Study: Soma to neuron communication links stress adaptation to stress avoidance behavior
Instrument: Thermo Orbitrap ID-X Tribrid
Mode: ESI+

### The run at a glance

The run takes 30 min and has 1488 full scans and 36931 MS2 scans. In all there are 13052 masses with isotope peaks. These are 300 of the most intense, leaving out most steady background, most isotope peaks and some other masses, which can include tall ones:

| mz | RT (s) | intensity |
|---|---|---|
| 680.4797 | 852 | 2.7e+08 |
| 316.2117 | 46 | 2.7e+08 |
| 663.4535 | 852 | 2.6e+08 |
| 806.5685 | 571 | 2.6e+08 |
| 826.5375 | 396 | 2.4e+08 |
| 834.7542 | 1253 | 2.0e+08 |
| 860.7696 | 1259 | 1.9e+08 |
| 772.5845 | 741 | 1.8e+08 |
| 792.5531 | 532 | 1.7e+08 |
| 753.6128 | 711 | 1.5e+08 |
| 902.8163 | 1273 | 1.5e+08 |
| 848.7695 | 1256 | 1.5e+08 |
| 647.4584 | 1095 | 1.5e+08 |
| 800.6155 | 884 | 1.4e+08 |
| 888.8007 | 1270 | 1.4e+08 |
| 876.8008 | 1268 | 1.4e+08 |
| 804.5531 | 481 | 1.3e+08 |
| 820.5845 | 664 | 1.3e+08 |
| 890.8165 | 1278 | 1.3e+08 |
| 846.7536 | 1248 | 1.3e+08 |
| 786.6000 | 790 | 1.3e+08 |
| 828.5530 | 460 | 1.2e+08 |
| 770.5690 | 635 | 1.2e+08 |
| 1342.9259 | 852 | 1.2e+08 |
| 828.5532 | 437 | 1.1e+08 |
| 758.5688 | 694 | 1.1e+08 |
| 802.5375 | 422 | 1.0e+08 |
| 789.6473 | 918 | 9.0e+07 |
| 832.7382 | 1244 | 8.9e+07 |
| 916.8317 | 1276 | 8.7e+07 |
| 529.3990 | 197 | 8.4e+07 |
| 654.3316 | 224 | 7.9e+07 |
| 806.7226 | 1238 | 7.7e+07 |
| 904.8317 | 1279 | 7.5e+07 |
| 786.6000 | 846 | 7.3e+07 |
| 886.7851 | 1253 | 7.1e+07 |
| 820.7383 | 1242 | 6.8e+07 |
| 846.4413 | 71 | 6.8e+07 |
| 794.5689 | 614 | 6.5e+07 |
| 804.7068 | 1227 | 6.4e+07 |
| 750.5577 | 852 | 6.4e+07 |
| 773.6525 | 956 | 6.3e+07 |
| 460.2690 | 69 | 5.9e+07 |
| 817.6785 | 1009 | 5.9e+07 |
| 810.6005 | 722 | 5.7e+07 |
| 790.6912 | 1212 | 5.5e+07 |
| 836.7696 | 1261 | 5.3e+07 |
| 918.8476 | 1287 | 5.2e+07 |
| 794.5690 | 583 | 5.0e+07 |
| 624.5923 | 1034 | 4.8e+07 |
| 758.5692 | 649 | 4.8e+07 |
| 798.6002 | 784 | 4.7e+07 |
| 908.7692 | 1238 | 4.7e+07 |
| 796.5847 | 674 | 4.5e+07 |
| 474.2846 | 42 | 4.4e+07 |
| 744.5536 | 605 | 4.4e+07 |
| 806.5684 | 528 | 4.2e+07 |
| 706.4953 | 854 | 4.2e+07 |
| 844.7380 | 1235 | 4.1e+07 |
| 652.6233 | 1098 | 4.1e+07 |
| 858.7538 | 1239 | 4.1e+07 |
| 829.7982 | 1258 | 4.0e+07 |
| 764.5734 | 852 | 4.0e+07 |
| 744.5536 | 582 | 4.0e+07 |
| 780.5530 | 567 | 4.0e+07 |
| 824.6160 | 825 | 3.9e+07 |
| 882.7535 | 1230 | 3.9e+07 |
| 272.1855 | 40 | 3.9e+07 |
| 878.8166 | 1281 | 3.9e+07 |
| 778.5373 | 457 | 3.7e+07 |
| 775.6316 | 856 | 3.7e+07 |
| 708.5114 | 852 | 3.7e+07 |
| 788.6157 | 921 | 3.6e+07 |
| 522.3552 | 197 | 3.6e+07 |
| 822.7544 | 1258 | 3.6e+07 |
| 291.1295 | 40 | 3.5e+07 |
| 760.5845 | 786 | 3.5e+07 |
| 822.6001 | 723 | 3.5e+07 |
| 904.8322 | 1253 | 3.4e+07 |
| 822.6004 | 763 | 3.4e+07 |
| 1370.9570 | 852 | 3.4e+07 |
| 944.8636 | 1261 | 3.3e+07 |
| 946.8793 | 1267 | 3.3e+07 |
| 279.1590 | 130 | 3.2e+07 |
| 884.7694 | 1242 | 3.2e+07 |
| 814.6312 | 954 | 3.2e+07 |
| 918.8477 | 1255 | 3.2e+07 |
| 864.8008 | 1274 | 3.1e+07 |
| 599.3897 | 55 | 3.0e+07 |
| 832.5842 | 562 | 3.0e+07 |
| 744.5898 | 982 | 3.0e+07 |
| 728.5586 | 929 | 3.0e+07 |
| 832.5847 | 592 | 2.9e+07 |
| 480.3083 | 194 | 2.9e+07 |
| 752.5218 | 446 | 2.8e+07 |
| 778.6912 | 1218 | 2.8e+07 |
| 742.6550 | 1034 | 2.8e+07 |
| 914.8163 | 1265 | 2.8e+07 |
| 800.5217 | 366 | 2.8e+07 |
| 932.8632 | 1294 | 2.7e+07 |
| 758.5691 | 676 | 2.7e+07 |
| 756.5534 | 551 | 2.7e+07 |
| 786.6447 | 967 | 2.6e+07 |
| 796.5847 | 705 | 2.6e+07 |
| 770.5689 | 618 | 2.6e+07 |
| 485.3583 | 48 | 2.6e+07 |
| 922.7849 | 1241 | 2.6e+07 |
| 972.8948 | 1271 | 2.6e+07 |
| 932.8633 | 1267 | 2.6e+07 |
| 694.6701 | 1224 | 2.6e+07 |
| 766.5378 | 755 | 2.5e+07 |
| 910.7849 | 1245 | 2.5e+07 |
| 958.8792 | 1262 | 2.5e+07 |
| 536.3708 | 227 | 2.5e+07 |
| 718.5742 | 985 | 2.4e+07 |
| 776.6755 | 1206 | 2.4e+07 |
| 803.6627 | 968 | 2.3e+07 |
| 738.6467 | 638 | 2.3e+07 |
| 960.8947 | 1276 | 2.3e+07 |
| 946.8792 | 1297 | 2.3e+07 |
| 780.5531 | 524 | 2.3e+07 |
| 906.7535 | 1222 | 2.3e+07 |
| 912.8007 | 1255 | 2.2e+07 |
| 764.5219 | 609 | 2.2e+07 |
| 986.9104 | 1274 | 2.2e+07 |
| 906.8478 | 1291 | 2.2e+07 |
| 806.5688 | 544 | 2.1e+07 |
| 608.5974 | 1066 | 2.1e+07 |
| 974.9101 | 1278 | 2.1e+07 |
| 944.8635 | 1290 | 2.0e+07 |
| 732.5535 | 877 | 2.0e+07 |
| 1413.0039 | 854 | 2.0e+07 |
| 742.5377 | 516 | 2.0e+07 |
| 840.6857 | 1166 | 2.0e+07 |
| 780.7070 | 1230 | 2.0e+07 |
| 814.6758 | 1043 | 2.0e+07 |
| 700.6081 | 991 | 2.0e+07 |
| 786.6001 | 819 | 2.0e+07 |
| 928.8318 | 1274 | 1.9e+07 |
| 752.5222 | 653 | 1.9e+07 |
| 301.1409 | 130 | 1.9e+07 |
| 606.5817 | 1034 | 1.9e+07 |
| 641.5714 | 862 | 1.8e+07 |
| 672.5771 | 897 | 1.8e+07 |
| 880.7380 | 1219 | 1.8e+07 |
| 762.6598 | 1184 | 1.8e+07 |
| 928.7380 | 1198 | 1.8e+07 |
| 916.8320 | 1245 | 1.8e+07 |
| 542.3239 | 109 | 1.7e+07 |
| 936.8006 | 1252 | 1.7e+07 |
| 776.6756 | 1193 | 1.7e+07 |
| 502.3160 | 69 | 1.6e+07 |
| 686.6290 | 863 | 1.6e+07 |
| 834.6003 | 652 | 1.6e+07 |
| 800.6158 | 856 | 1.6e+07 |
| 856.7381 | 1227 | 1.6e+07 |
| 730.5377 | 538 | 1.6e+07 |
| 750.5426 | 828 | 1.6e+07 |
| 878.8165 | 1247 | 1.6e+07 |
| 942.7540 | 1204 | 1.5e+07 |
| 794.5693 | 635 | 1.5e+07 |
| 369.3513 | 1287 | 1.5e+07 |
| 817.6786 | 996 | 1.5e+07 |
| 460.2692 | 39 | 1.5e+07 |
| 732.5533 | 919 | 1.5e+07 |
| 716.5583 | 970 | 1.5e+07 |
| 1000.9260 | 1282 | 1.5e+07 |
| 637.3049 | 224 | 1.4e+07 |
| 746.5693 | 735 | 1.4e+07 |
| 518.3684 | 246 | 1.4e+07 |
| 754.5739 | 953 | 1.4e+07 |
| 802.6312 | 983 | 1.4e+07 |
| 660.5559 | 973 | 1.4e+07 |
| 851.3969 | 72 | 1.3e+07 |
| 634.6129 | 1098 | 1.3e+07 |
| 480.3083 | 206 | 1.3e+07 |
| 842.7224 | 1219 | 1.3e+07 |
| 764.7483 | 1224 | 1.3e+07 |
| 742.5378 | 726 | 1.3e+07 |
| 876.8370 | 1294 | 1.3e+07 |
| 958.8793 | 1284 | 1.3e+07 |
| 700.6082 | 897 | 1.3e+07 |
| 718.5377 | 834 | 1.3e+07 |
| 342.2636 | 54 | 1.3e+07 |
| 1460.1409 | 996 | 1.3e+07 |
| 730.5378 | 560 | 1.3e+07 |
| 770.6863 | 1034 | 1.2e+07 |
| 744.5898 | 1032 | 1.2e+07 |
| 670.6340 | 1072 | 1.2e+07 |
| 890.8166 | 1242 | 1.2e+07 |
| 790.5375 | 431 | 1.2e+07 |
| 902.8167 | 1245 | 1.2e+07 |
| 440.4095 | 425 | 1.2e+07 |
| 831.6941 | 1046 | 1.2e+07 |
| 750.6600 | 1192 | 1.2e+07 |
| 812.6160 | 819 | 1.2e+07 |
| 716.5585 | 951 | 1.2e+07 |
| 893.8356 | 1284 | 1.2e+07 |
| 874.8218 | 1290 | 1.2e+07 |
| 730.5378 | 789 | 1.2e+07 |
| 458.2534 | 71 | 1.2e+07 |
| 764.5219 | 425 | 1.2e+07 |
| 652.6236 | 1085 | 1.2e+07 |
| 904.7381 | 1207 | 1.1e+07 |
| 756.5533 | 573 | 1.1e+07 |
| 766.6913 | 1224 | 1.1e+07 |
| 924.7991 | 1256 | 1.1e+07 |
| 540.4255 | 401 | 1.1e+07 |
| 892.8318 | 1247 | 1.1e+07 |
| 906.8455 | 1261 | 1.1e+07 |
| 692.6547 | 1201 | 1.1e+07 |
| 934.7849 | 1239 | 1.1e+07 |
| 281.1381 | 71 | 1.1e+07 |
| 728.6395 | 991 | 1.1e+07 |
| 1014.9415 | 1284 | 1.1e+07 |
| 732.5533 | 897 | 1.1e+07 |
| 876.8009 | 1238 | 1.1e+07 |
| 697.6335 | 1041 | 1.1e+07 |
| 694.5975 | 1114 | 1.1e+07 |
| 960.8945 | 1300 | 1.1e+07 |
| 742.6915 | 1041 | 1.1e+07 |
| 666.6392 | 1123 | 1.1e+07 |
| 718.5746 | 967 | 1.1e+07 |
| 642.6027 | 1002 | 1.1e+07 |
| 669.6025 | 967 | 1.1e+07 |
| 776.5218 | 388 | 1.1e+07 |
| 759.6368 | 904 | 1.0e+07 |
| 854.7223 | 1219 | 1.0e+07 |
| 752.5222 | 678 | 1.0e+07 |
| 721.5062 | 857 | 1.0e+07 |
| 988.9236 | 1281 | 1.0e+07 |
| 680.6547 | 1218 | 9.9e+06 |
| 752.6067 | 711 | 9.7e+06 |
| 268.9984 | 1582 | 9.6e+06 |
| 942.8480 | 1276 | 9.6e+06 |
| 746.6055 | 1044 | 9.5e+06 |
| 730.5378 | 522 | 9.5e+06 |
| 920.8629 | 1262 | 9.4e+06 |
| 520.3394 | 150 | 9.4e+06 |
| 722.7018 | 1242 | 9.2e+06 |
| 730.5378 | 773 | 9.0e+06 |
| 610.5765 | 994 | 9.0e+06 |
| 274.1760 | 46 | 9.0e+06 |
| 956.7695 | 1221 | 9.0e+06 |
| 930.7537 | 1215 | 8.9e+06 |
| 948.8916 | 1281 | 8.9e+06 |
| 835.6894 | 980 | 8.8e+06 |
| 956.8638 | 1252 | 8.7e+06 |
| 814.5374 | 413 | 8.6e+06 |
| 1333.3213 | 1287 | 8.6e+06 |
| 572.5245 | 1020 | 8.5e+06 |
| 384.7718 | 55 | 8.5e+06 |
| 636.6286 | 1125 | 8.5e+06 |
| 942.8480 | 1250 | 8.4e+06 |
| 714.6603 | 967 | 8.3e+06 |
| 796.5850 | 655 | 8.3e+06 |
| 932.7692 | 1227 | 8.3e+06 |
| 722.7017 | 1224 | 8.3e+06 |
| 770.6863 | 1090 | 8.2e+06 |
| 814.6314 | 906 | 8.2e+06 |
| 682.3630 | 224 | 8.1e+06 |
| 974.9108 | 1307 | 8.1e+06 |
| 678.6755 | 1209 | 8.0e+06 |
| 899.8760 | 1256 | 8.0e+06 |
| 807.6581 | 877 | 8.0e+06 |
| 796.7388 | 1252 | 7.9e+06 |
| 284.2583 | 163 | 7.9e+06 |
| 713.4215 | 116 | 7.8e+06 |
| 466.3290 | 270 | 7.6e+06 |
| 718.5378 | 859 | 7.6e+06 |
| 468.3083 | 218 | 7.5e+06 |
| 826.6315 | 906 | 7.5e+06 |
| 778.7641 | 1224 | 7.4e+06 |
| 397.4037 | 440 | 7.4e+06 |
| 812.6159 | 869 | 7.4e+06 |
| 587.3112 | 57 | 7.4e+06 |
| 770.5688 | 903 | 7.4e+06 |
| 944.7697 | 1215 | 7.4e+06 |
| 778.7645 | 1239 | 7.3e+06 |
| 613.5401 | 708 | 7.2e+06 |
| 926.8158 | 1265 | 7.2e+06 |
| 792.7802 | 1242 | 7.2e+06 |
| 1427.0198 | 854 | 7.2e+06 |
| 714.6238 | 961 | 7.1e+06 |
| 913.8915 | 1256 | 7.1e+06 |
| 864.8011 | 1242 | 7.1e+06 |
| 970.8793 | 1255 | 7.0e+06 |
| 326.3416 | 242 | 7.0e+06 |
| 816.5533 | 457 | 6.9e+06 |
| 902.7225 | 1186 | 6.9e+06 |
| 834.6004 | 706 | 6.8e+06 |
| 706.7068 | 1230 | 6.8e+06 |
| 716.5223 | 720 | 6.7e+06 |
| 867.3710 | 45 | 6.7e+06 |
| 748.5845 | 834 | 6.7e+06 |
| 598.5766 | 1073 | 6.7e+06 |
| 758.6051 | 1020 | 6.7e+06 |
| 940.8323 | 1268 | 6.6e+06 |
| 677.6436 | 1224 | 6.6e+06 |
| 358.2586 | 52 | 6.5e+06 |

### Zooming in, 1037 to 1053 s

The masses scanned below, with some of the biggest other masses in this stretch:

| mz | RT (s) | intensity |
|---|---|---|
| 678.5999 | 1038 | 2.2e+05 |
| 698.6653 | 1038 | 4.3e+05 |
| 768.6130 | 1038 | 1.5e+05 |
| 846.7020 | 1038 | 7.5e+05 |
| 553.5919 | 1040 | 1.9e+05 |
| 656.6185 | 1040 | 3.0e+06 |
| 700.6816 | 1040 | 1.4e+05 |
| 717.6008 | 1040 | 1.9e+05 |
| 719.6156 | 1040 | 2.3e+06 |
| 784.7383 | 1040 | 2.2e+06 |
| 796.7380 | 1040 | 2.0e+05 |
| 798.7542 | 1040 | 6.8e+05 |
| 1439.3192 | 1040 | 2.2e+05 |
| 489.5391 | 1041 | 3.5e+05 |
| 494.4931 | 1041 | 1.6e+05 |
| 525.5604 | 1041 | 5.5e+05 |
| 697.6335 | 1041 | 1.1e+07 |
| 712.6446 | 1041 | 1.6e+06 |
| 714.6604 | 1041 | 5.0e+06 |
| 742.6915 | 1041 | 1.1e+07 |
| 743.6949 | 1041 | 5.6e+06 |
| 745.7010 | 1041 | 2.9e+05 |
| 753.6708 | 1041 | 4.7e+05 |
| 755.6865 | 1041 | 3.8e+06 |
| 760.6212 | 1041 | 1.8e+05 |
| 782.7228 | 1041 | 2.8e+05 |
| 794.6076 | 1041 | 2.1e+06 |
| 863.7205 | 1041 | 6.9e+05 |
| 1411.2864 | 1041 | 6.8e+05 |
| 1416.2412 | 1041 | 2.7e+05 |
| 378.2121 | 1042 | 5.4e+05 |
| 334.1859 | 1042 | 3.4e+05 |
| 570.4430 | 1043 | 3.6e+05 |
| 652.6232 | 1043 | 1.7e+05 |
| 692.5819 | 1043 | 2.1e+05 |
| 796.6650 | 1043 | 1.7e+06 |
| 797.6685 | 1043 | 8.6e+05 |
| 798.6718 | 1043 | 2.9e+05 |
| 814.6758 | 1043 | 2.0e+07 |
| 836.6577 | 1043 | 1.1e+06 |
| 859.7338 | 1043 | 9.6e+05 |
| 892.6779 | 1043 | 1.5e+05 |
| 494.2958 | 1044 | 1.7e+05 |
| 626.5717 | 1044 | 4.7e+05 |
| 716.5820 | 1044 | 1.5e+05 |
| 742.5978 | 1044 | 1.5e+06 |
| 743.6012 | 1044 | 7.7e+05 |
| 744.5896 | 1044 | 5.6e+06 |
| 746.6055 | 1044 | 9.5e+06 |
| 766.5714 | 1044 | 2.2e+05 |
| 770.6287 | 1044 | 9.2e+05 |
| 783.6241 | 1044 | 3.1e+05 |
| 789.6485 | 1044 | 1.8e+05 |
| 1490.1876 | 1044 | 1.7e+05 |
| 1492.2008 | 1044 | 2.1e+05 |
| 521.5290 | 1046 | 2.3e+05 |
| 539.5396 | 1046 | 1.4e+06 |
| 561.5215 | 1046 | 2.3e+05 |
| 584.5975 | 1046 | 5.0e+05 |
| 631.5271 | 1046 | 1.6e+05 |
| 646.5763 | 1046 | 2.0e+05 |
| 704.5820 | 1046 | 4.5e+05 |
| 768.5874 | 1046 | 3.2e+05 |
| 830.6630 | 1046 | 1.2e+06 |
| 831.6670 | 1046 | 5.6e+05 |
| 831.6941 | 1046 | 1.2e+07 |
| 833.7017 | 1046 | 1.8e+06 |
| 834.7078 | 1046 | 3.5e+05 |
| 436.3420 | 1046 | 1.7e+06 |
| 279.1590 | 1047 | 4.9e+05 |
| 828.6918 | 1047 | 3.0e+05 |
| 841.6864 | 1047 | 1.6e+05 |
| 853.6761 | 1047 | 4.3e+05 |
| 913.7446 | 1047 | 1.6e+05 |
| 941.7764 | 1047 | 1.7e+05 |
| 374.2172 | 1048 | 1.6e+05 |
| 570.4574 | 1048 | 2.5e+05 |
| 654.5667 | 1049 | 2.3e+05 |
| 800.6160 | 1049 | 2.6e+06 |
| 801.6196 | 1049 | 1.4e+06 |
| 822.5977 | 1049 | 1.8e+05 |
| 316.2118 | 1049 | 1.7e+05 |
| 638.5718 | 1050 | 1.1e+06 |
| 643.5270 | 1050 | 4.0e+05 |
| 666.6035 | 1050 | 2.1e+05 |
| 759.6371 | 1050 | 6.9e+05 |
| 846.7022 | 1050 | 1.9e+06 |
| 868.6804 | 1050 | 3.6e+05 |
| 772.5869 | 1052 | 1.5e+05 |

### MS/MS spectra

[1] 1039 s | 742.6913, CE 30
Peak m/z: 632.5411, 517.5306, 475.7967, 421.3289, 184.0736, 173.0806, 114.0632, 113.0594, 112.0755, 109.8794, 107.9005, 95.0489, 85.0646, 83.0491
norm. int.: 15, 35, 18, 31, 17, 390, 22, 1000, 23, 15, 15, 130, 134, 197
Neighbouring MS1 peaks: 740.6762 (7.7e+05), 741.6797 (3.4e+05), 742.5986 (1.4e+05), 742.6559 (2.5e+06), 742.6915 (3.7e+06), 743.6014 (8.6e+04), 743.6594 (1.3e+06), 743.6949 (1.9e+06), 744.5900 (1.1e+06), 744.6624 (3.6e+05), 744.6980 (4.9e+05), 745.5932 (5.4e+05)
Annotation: Ion C45H92NO6+; neutral C45H88O6, RDBE 2; structure open.
Annotated peaks:
  m/z 83.0491 C5H7O+
  m/z 85.0646 C5H9O+
  m/z 95.0489 C6H7O+
  m/z 113.0594 C6H9O2+
  m/z 173.0806 C8H13O4+

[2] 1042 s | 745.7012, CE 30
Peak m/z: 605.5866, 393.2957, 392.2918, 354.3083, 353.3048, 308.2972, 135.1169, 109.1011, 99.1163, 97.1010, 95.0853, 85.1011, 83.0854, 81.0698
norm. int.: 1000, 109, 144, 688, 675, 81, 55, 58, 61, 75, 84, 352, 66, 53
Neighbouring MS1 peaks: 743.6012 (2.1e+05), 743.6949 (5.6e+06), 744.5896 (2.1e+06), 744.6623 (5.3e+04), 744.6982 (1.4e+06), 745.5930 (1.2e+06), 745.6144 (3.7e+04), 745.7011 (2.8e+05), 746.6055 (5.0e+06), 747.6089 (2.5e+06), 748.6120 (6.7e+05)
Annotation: Low-mass fragments fit 135.1169 C10H15+, 109.1011 C8H13+, 99.1163 C7H15+, 97.1010 C7H13+, 95.0853 C7H11+, 85.1011 C6H13+, 83.0854 C6H11+, 81.0698 C6H9+. The spectrum may be mixed.

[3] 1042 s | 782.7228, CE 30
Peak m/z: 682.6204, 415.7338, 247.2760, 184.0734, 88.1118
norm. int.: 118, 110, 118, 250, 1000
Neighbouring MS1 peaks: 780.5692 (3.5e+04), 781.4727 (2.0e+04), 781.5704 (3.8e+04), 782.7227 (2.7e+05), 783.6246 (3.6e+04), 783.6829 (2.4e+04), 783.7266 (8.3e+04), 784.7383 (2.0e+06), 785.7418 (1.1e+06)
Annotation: Composition C48H96NO6+; not identified further. (p = 0.93).
Annotated peaks:
  m/z 88.1118 C5H14N+

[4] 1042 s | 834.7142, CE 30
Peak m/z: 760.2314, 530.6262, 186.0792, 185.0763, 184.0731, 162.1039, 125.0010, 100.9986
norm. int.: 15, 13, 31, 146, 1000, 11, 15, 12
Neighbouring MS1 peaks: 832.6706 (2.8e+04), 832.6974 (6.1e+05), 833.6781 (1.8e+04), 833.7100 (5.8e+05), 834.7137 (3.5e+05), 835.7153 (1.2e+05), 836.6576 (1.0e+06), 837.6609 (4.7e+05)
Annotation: Probably SM 42:0;O3, C47H97N2O7P, as [M+H]+. The selected precursor is its M+1 isotope peak. (p = 0.83)

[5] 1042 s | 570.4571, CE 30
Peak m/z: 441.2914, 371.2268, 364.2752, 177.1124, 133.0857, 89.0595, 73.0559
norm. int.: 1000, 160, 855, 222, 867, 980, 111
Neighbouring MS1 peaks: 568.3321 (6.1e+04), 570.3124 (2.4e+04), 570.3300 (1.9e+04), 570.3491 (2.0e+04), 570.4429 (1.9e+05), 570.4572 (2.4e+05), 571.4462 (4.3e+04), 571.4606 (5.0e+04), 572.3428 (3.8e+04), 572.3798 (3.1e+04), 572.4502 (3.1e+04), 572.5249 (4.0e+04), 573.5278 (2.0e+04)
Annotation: Likely formula C29H60O9 ([M+NH4]+, ion C29H64NO9+). This scan alone may not settle the call. (p = 0.86) The spectrum may be mixed.
Annotated peaks:
  m/z 89.0595 C4H9O2+
  m/z 133.0857 C6H13O3+
  m/z 177.1124 C8H17O4+
  m/z 371.2268 C16H35O9+
Chance of each structure for C29H60O9 [M+NH4]+:
  CCCCCCCCCCCCCOCCOCCOCCOCCOCCOCCOCCOCCO, p=29%
  CC(C)CCCCCCCCCCOCCOCCOCCOCCOCCOCCOCCOCCO, p=4%
  CCCCCCCCCCCCOCC(C)OCCOCCOCCOCCOCCOCCOCCO, p=3%
  none of these, p=64%

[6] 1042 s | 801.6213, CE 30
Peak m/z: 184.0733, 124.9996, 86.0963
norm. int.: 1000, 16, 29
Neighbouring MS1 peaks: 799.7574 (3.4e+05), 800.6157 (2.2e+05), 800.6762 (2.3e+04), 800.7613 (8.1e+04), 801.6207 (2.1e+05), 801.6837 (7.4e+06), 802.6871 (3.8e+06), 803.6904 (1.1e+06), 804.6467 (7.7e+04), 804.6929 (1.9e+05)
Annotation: Best ion formula, uncertain: C45H87NO8P+. The spectrum may be mixed.

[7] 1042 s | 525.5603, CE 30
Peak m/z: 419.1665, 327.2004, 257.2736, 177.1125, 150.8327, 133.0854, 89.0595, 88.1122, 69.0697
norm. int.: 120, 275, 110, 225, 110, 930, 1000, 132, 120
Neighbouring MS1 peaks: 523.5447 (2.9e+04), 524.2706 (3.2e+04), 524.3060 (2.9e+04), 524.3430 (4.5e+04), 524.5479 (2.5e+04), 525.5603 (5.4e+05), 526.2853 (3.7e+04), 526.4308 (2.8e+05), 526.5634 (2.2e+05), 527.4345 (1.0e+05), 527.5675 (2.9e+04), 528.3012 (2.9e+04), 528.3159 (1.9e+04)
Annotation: Low-mass fragments fit 133.0854 C6H13O3+, 89.0595 C4H9O2+, 88.1122 C5H14N+, 69.0697 C5H9+.

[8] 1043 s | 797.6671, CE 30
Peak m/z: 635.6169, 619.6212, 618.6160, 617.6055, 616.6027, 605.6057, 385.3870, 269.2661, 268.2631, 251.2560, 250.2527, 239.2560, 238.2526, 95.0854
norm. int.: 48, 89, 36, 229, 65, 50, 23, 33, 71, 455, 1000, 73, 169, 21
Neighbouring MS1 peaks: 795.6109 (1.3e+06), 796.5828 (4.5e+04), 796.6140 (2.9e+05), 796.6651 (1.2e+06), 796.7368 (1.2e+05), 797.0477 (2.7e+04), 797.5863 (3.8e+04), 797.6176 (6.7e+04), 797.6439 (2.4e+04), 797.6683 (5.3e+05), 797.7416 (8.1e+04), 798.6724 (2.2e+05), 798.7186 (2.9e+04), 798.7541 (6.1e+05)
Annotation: Probably HexCer 41:2;O2, C47H89NO8, as [M+H]+. The selected precursor is its M+1 isotope peak. (p = 0.89)

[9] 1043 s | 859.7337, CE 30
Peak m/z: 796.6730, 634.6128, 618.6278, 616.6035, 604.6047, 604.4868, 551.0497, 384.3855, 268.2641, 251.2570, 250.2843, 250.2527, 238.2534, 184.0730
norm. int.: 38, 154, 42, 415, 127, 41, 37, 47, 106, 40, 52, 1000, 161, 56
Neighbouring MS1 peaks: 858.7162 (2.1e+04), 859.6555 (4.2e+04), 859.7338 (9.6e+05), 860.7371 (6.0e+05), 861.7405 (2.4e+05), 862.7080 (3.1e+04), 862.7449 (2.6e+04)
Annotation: Probably HexCer 43:1;O3, C49H95NO9, as [M+NH4]+. (p = 0.81).
Annotated peaks:
  m/z 238.2534 C16H32N+
  m/z 250.2527 C17H32N+
  m/z 634.6128 C41H80NO3+

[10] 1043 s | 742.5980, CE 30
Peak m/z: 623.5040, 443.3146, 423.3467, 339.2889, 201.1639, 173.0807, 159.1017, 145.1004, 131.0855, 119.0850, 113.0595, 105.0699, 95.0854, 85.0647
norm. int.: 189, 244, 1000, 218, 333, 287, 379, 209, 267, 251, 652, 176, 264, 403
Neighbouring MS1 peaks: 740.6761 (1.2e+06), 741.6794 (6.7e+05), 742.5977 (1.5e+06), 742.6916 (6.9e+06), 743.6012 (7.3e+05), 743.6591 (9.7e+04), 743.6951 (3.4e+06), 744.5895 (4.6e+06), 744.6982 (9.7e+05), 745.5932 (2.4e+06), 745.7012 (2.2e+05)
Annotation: Best ion formula, uncertain: C46H80NO6+. (p = 0.53) The spectrum may be mixed.
Annotated peaks:
  m/z 85.0647 C5H9O+
  m/z 95.0854 C7H11+
  m/z 105.0699 C8H9+
  m/z 113.0595 C6H9O2+
  m/z 119.0850 C9H11+
  m/z 131.0855 C10H11+
  m/z 145.1004 C11H13+
  m/z 159.1017 C8H15O3+
  m/z 173.0807 C8H13O4+
  m/z 201.1639 C15H21+
  m/z 339.2889 C21H39O3+
  m/z 423.3467 C26H47O4+
  m/z 443.3146 C28H43O4+
  m/z 623.5040 C44H65NO+•

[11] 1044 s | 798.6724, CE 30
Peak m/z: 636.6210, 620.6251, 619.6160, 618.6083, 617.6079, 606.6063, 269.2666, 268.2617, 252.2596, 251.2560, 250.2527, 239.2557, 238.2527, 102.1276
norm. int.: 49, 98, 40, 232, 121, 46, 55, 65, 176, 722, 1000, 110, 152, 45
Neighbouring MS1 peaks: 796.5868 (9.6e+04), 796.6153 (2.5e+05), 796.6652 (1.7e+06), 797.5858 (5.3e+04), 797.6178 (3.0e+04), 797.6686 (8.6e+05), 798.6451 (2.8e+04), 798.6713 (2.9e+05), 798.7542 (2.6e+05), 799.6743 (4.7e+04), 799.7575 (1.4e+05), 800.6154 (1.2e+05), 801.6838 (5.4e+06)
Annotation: Probably HexCer 41:2;O2, C47H89NO8, as [M+H]+. The selected precursor is its M+2 isotope peak. (p = 0.78)

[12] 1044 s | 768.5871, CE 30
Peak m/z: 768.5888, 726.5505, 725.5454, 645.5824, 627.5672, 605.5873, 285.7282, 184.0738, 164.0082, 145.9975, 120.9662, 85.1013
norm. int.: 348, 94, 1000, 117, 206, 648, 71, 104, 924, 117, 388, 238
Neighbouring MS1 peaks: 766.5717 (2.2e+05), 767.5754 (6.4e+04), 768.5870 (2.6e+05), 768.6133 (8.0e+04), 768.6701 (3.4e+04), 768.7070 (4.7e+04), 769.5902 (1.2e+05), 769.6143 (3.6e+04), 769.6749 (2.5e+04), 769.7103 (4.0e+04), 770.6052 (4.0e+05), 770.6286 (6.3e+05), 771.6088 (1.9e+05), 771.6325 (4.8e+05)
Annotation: Best ion formula, uncertain: C42H84NNaO7P+. (p = 0.88).
Annotated peaks:
  m/z 85.1013 C6H13+
  m/z 145.9975 C2H6NNaO3P+
  m/z 164.0082 C2H8NNaO4P+
  m/z 605.5873 C40H77O3+
  m/z 627.5672 C40H76NaO3+
  m/z 725.5454 C40H79NaO7P+ (loss of C2H5N)
  m/z 768.5888 C42H84NNaO7P+ (precursor)

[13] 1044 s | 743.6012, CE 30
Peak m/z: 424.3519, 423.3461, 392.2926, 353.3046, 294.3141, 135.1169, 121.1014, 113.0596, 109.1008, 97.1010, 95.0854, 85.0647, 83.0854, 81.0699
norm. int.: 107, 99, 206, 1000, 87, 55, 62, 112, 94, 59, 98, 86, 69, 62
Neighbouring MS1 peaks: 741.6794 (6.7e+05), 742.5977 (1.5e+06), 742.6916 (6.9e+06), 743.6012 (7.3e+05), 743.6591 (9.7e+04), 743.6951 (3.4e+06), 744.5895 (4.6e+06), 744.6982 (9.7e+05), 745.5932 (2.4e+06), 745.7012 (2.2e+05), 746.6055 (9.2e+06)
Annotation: Best ion formula, uncertain: C46H80NO6+. The spectrum may be mixed.

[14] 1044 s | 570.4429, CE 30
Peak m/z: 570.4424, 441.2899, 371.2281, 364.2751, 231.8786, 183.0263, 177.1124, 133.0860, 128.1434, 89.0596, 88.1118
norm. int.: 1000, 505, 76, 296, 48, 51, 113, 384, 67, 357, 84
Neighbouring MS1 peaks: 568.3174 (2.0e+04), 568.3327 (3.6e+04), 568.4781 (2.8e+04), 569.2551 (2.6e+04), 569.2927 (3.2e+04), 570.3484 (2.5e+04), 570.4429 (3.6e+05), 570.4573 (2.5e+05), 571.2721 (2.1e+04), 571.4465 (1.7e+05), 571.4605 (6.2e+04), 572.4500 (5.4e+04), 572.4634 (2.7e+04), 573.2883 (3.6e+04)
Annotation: Low-mass fragments fit 133.0860 C6H13O3+, 128.1434 C8H18N+, 89.0596 C4H9O2+, 88.1118 C5H14N+.

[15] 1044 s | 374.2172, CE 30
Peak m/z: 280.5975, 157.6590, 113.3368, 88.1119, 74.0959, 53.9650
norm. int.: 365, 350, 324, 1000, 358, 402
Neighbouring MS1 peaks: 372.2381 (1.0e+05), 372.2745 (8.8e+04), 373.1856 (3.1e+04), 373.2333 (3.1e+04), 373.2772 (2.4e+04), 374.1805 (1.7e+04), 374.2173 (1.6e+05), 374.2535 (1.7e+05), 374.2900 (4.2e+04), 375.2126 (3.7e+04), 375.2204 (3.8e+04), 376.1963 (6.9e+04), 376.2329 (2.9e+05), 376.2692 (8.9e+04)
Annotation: Best ion formula, uncertain: C18H32NO7+. This scan alone may not settle the call. Much of the strong signal is not assigned to this ion. The spectrum may be mixed.

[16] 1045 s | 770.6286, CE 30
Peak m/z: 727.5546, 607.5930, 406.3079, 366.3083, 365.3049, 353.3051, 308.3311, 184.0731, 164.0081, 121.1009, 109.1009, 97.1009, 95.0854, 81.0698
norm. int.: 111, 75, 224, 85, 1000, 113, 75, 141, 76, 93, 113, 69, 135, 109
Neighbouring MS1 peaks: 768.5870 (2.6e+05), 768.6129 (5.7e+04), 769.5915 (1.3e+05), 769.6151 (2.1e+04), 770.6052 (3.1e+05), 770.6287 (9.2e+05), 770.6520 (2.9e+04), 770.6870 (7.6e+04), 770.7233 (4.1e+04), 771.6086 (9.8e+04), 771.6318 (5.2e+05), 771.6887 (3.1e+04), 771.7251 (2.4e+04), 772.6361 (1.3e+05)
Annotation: Low-mass fragments fit 121.1009 C9H13+, 109.1009 C8H13+, 97.1009 C7H13+, 95.0854 C7H11+, 81.0698 C6H9+.

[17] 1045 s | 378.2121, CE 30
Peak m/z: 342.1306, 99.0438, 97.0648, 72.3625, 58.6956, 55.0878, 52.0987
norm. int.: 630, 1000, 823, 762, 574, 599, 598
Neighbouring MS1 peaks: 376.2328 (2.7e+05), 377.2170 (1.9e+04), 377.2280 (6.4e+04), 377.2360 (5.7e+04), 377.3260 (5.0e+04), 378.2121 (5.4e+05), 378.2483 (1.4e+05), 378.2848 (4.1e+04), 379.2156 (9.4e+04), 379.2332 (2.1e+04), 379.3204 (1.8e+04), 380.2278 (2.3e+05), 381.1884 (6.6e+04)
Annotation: Best ion formula, uncertain: C17H32NO8+. This scan alone may not settle the call. Much of the strong signal is not assigned to this ion.

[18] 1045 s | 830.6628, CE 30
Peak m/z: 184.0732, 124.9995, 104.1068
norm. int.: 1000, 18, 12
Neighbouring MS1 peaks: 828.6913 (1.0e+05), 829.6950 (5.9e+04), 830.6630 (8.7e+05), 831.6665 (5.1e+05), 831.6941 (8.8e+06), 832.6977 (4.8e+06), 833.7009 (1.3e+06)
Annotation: [M+H]+ of PC 39:1, C47H92NO8P. (p = 0.98).
Annotated peaks:
  m/z 184.0732 C5H15NO4P+

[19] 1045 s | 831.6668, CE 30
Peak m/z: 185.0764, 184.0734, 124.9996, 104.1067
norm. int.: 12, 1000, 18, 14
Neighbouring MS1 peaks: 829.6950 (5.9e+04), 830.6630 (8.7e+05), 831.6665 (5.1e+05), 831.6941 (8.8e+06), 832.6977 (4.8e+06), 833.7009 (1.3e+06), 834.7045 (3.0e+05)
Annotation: [M+H]+ of PC 39:1, C47H92NO8P. The selected precursor is its M+1 isotope peak. (p = 0.92) The spectrum may be mixed.

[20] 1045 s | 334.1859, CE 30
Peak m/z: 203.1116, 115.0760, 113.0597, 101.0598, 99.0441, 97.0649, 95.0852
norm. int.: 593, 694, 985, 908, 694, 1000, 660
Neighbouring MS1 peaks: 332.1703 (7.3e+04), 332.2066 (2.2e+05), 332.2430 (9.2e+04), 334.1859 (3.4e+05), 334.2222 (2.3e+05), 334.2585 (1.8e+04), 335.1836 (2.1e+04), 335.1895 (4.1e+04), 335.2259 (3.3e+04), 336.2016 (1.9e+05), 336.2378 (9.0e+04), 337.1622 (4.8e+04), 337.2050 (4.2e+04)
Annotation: Best ion formula, uncertain: C15H28NO7+. This scan alone may not settle the call. (p = 0.81).
Annotated peaks:
  m/z 95.0852 C7H11+
  m/z 97.0649 C6H9O+
  m/z 99.0441 C5H7O2+
  m/z 101.0598 C5H9O2+
  m/z 113.0597 C6H9O2+
  m/z 115.0760 C6H11O2+

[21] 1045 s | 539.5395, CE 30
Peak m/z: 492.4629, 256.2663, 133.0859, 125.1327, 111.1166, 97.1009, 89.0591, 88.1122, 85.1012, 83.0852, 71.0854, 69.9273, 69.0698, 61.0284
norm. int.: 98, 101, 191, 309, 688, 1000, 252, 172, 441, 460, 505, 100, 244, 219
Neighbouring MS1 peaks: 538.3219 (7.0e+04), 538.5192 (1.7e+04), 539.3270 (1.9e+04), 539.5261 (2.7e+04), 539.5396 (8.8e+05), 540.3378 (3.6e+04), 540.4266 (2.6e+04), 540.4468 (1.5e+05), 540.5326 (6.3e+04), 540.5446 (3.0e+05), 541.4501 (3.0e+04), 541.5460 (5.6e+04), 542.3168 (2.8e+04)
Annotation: Likely formula C35H70O3 ([M+H]+, ion C35H71O3+). (p = 0.74).
Annotated peaks:
  m/z 61.0284 C2H5O2+
  m/z 69.0698 C5H9+
  m/z 71.0854 C5H11+
  m/z 83.0852 C6H11+
  m/z 85.1012 C6H13+
  m/z 97.1009 C7H13+
  m/z 111.1166 C8H15+
  m/z 125.1327 C9H17+
Chance of each structure for C35H70O3 [M+H]+:
  CC(=O)OCCCCCCCCCCCCCCCCCCCCCCCCCCCCCCCCCO (in silico), p=15%
  none of these, p=85%

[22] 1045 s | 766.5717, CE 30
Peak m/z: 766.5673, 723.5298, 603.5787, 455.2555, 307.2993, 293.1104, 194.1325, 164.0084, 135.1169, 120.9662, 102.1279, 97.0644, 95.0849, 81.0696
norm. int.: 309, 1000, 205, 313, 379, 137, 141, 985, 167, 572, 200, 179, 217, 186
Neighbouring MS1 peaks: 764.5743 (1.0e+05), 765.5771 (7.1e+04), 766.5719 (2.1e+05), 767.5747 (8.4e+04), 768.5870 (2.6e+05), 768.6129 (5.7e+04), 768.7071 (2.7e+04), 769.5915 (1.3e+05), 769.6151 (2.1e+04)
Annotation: Likely formula C42H82NO7P ([M+Na]+, ion C42H82NNaO7P+). (p = 0.77). Likely class: Glycerophospholipids.
Annotated peaks:
  m/z 81.0696 C6H9+
  m/z 95.0849 C7H11+
  m/z 97.0644 C6H9O+
  m/z 102.1279 C6H16N+
  m/z 135.1169 C10H15+
  m/z 164.0084 C2H8NNaO4P+
  m/z 307.2993 C21H39O+
  m/z 723.5298 C40H77NaO7P+ (loss of C2H5N)
  m/z 766.5673 C42H82NNaO7P+ (precursor)

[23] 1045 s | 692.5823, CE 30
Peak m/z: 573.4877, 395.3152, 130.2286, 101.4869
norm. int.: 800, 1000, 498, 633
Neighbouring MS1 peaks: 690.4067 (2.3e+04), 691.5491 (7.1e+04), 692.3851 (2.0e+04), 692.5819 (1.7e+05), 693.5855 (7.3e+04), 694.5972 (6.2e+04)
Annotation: Likely formula C42H74O6 ([M+NH4]+, ion C42H78NO6+). (p = 0.92). Likely class: Glycerolipids. This scan alone may not settle the call.
Annotated peaks:
  m/z 395.3152 C24H43O4+
  m/z 573.4877 C37H65O4+

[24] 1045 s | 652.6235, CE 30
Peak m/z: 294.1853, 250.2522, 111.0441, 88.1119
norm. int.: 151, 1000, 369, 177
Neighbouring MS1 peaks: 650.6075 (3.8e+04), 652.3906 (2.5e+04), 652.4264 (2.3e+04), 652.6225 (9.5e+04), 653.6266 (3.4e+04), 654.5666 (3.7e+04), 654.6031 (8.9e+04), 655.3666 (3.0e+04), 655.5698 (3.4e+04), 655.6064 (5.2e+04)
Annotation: Likely formula C41H81NO4 ([M+H]+, ion C41H82NO4+). (p = 0.71).
Annotated peaks:
  m/z 88.1119 C5H14N+
  m/z 111.0441 C6H7O2+
  m/z 250.2522 C17H32N+

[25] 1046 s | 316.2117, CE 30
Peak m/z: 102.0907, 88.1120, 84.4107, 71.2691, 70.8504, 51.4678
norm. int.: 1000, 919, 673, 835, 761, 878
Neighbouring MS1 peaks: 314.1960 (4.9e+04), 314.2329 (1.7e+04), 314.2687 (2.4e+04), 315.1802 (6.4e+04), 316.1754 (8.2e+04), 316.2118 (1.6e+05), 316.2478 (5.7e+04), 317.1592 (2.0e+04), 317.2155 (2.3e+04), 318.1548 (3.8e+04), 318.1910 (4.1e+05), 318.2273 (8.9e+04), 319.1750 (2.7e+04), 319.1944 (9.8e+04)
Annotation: Best ion formula, uncertain: C16H30NO5+. This scan alone may not settle the call. Much of the strong signal is not assigned to this ion.

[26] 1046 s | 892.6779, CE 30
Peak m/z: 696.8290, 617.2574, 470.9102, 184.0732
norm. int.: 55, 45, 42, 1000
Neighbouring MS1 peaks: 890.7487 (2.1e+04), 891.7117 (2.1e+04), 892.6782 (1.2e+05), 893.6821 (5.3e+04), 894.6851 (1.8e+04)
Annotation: Probably PC 44:5, C52H94NO8P, as [M+H]+. (p = 0.72).
Annotated peaks:
  m/z 184.0732 C5H15NO4P+

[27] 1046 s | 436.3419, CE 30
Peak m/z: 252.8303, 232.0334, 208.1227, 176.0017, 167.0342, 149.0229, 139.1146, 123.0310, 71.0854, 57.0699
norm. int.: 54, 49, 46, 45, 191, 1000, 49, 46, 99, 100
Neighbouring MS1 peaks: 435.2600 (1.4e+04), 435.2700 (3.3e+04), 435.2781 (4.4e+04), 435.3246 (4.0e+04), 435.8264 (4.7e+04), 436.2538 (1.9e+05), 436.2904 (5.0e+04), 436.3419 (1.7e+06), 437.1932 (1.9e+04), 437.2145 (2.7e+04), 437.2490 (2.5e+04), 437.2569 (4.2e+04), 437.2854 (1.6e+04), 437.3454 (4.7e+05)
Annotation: Likely formula C26H42O4 ([M+NH4]+, ion C26H46NO4+). (p = 0.91). Likely class: Benzene and substituted derivatives.
Annotated peaks:
  m/z 57.0699 C4H9+
  m/z 71.0854 C5H11+
  m/z 149.0229 C8H5O3+
  m/z 167.0342 C8H7O4+
Chance of each structure for C26H42O4 [M+NH4]+:
  Dinonyl phthalate, CCCCCCCCCOC(=O)c1ccccc1C(=O)OCCCCCCCCC, p=11%
  Octyl decyl phthalate, CCCCCCCCCCOC(=O)c1ccccc1C(=O)OCCCCCCCC, p=5%
  1-O-heptyl 2-O-undecyl benzene-1,2-dicarboxylate, CCCCCCCCCCCOC(=O)c1ccccc1C(=O)OCCCCCCC, p=4%
  bis(2-ethylheptyl) benzene-1,2-dicarboxylate, CCCCCC(CC)COC(=O)c1ccccc1C(=O)OCC(CC)CCCCC, p=3%
  none of these, p=77%

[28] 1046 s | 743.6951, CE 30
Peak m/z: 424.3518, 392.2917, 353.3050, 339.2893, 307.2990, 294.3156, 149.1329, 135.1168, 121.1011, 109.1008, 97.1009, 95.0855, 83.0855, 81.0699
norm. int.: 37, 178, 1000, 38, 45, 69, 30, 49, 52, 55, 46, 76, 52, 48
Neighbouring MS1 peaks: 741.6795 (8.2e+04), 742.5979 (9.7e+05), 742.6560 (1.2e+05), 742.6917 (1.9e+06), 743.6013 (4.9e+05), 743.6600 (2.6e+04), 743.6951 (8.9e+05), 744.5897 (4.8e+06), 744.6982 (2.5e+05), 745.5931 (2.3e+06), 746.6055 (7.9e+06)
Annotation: Low-mass fragments fit 121.1011 C9H13+, 109.1008 C8H13+, 95.0855 C7H11+, 83.0855 C6H11+.

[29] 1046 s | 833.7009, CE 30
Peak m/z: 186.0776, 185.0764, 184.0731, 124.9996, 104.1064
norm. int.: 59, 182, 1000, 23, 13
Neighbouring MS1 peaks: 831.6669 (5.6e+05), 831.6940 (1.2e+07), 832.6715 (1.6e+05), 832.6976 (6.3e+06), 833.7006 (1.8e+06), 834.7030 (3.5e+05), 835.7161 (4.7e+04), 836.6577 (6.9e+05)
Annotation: A weak lead: SM 42:1;O3, C47H95N2O7P, [M+H]+. The selected precursor is its M+2 isotope peak. (p = 0.66)

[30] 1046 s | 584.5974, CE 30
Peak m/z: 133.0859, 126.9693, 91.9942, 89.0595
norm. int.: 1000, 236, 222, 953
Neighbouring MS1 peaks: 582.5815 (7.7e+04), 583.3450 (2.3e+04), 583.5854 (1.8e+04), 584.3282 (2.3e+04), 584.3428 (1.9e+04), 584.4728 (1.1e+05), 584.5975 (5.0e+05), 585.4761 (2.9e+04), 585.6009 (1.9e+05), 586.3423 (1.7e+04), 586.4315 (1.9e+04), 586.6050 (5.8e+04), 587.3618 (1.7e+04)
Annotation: Best ion formula, uncertain: C37H78NO3+. (p = 0.85)

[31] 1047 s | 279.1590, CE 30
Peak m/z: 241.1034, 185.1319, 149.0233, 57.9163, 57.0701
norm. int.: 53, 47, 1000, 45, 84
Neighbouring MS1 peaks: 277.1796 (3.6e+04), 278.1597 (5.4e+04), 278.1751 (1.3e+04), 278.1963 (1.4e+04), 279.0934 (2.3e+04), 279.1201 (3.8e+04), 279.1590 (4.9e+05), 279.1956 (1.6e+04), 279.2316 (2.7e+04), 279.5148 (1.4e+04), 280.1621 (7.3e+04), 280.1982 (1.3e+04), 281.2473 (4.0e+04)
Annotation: Likely formula C16H22O4 ([M+H]+, ion C16H23O4+). (p = 0.81). Likely class: Benzene and substituted derivatives.
Annotated peaks:
  m/z 57.0701 C4H9+
  m/z 149.0233 C8H5O3+
  m/z 185.1319 C14H17+ (loss of C2H6O4)
Chance of each structure for C16H22O4 [M+H]+:
  Dibutyl phthalate, CCCCOC(=O)c1ccccc1C(=O)OCCCC, p=32%
  Diisobutyl phthalate, CC(C)COC(=O)c1ccccc1C(=O)OCC(C)C, p=18%
  Octyl hydrogen phthalate, CCCCCCCCOC(=O)c1ccccc1C(=O)O, p=4%
  none of these, p=46%

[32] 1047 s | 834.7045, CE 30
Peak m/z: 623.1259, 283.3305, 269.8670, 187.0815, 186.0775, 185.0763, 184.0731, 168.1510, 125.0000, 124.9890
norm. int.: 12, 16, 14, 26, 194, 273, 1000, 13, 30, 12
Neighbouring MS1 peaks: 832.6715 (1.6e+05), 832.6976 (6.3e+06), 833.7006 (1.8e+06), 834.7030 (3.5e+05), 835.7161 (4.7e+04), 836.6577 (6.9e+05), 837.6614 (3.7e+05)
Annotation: Best ion formula, uncertain: C46H97N3O7P+. This ion alone may not settle the call. (p = 0.51).
Annotated peaks:
  m/z 184.0731 C5H15NO4P+

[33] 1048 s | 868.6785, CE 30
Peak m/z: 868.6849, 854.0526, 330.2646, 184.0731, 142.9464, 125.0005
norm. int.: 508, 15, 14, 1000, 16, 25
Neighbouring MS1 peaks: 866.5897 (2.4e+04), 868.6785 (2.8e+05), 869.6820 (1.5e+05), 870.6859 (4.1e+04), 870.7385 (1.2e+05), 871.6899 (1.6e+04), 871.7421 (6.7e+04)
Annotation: PC 42:3, C50H94NO8P, [M+H]+; phosphatidylcholine by its class-specific fragments.
Annotated peaks:
  m/z 184.0731 C5H15NO4P+
  m/z 868.6849 C50H95NO8P+ (precursor)

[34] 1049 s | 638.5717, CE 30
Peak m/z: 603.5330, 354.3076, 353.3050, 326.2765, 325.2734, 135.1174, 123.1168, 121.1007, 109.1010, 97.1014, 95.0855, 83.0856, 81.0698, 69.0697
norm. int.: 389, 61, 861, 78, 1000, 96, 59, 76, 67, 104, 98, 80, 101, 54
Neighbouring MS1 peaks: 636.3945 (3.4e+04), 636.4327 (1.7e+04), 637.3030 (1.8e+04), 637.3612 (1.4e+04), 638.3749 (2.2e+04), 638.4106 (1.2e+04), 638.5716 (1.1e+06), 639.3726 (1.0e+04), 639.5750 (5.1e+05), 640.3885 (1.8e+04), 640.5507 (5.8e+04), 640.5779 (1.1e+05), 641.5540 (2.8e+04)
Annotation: Fragments are those of a diacylglycerol. Mass fits DG 17:1_19:1, C39H72O5, as [M+NH4]+.
Annotated peaks:
  m/z 69.0697 C5H9+
  m/z 81.0698 C6H9+
  m/z 83.0856 C6H11+
  m/z 95.0855 C7H11+
  m/z 97.1014 C7H13+
  m/z 109.1010 C8H13+
  m/z 121.1007 C9H13+
  m/z 123.1168 C9H15+
  m/z 135.1174 C10H15+
  m/z 325.2734 C20H37O3+
  m/z 353.3050 C22H41O3+
  m/z 603.5330 C39H71O4+ (loss of H2O + NH3)

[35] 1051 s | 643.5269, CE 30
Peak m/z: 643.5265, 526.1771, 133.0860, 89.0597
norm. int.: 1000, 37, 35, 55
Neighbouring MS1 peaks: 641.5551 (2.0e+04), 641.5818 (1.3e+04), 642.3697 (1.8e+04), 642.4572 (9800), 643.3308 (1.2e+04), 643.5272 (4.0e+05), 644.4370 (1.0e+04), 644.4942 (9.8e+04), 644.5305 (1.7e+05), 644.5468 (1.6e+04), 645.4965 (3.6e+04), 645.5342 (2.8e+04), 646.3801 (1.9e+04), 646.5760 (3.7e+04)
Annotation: Comes out with scan 34, and together they fit one molecule, C39H72O5, as [M+NH4]+ there and [M+Na]+ here. So this ion is probably C39H72NaO5+.

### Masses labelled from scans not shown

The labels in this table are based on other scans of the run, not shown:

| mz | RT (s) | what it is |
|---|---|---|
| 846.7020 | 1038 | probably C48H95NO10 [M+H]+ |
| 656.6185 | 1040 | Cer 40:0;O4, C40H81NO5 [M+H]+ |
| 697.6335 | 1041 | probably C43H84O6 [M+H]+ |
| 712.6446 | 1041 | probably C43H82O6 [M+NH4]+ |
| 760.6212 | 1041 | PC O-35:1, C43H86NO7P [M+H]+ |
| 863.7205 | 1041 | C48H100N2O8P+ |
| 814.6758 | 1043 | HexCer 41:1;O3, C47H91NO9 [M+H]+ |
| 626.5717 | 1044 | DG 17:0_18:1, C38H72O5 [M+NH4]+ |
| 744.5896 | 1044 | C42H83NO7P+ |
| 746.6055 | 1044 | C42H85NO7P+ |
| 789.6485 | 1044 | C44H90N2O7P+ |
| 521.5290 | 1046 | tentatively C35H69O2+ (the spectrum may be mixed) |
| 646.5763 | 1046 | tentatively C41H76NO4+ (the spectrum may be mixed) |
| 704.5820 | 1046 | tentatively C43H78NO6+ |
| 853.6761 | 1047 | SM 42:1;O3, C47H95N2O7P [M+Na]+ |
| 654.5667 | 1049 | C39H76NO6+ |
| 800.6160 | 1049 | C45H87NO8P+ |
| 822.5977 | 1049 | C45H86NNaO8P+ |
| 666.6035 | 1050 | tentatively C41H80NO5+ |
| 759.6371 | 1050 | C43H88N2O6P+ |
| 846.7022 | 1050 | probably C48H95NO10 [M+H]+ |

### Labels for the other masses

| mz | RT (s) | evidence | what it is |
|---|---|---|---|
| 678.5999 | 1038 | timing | probably [M+Na]+ of the molecule that gives 656.6185 (Cer 40:0;O4) |
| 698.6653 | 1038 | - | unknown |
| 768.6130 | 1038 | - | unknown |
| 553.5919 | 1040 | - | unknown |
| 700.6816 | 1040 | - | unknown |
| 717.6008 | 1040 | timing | probably [M+Na]+ of the molecule that gives 712.6446 (C43H82O6) |
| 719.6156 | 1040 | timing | probably [M+Na]+ of the molecule that gives 697.6335 (C43H84O6) |
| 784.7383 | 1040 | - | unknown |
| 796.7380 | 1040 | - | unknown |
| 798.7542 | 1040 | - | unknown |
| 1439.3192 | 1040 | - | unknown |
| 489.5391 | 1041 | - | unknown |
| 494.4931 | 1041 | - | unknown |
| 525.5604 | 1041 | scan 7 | unknown |
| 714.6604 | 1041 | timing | probably [M+NH4]+ of the molecule that gives 697.6335 (C43H84O6) |
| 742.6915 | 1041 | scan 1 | C45H92NO6+ |
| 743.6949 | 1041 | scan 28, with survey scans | probably an isotope peak of 742.6915 |
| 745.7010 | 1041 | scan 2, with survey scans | probably an isotope peak of 742.6915 |
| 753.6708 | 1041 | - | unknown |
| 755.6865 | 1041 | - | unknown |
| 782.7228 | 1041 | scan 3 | C48H96NO6+ |
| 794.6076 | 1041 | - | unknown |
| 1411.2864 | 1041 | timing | probably [2M+NH4]+ of the molecule that gives 697.6335 (C43H84O6) |
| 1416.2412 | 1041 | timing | probably [2M+Na]+ of the molecule that gives 697.6335 (C43H84O6) |
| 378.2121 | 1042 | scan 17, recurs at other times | tentatively C17H32NO8+ (the spectrum may be mixed) (perhaps background, or a peak's tail) |
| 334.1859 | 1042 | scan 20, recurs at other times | tentatively C15H28NO7+ (perhaps background, or a peak's tail) |
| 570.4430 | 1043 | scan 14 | unknown |
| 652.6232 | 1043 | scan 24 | probably C41H81NO4 [M+H]+ |
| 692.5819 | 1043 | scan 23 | probably C42H74O6 [M+NH4]+ |
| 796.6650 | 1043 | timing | probably [M+H-H2O]+ of the molecule that gives 814.6758 (HexCer 41:1;O3) |
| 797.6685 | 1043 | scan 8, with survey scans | probably an isotope peak of 796.6650 |
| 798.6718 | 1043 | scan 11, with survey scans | probably an isotope peak of 796.6650 |
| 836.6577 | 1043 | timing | probably [M+Na]+ of the molecule that gives 814.6758 (HexCer 41:1;O3) |
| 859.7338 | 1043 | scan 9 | likely HexCer 43:1;O3, C49H95NO9 [M+NH4]+ |
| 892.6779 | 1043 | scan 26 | likely PC 44:5, C52H94NO8P [M+H]+ |
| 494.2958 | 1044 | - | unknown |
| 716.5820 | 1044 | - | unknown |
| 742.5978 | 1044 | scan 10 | tentatively C46H80NO6+ (the spectrum may be mixed) |
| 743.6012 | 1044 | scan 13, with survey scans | probably an isotope peak of 742.5978 |
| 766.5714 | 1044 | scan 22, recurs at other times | probably C42H82NO7P [M+Na]+ (perhaps background, or a peak's tail) |
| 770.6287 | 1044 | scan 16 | unknown |
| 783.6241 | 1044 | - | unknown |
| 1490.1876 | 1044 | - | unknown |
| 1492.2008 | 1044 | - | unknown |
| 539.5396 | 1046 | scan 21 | probably C35H70O3 [M+H]+ |
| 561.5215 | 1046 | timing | probably [M+Na]+ of the molecule that gives 539.5396 (C35H70O3) |
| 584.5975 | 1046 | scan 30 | tentatively C37H78NO3+ |
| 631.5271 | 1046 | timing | probably [M+Na]+ of the molecule that gives 626.5717 (DG 17:0_18:1) |
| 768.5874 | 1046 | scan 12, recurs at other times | tentatively C42H84NNaO7P+ (perhaps background, or a peak's tail) |
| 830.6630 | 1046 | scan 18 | PC 39:1, C47H92NO8P [M+H]+ |
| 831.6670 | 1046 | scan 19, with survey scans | probably an isotope peak of 830.6630 |
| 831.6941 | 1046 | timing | probably [M+H]+ of the molecule that gives 853.6761 (SM 42:1;O3) |
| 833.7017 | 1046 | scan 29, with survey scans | probably an isotope peak of 831.6941 |
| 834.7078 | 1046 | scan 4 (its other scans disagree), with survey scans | probably an isotope peak of 831.6941 |
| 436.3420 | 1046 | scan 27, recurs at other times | probably C26H42O4 [M+NH4]+ (perhaps background, or a peak's tail) |
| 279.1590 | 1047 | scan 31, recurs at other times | probably C16H22O4 [M+H]+ (perhaps background, or a peak's tail) |
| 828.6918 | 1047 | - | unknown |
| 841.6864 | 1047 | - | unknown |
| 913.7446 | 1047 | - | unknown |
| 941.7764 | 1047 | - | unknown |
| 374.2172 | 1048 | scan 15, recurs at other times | tentatively C18H32NO7+ (the spectrum may be mixed) (perhaps background, or a peak's tail) |
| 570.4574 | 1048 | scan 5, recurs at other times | probably C29H60O9 [M+NH4]+ (the spectrum may be mixed) (perhaps background, or a peak's tail) |
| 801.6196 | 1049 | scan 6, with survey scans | probably an isotope peak of 800.6160 |
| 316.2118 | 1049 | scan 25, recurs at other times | tentatively C16H30NO5+ (the spectrum may be mixed) (perhaps background, or a peak's tail) |
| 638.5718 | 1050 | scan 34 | DG 17:1_19:1, C39H72O5 [M+NH4]+ |
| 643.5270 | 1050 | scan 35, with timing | probably [M+Na]+ of the molecule that gives 638.5718 (DG 17:1_19:1) |
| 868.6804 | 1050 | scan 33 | PC 42:3, C50H94NO8P [M+H]+ |
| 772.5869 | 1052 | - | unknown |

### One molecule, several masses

- At 1040 s, 2 masses probably come from one molecule, Cer 40:0;O4 (C40H81NO5): 656.6185 [M+H]+ and 678.5999 [M+Na]+.
- At 1041 s, 5 masses probably come from one molecule, C43H84O6: 697.6335 [M+H]+, 719.6156 [M+Na]+, 714.6604 [M+NH4]+, 1416.2412 [2M+Na]+ and 1411.2864 [2M+NH4]+.
- At 1041 s, 2 masses probably come from one molecule, C43H82O6: 712.6446 [M+NH4]+ and 717.6008 [M+Na]+.
- At 1043 s, 3 masses probably come from one molecule, HexCer 41:1;O3 (C47H91NO9): 814.6758 [M+H]+, 836.6577 [M+Na]+ and 796.6650 [M+H-H2O]+.
- At 1044 s, 2 masses probably come from one molecule, DG 17:0_18:1 (C38H72O5): 626.5717 [M+NH4]+ and 631.5271 [M+Na]+.
- At 1046 s, 2 masses probably come from one molecule, C35H70O3: 539.5396 [M+H]+ and 561.5215 [M+Na]+.
- At 1047 s, 2 masses probably come from one molecule, SM 42:1;O3 (C47H95N2O7P): 853.6761 [M+Na]+ and 831.6941 [M+H]+.
- At 1050 s, 2 masses probably come from one molecule, DG 17:1_19:1 (C39H72O5): 638.5718 [M+NH4]+ and 643.5270 [M+Na]+.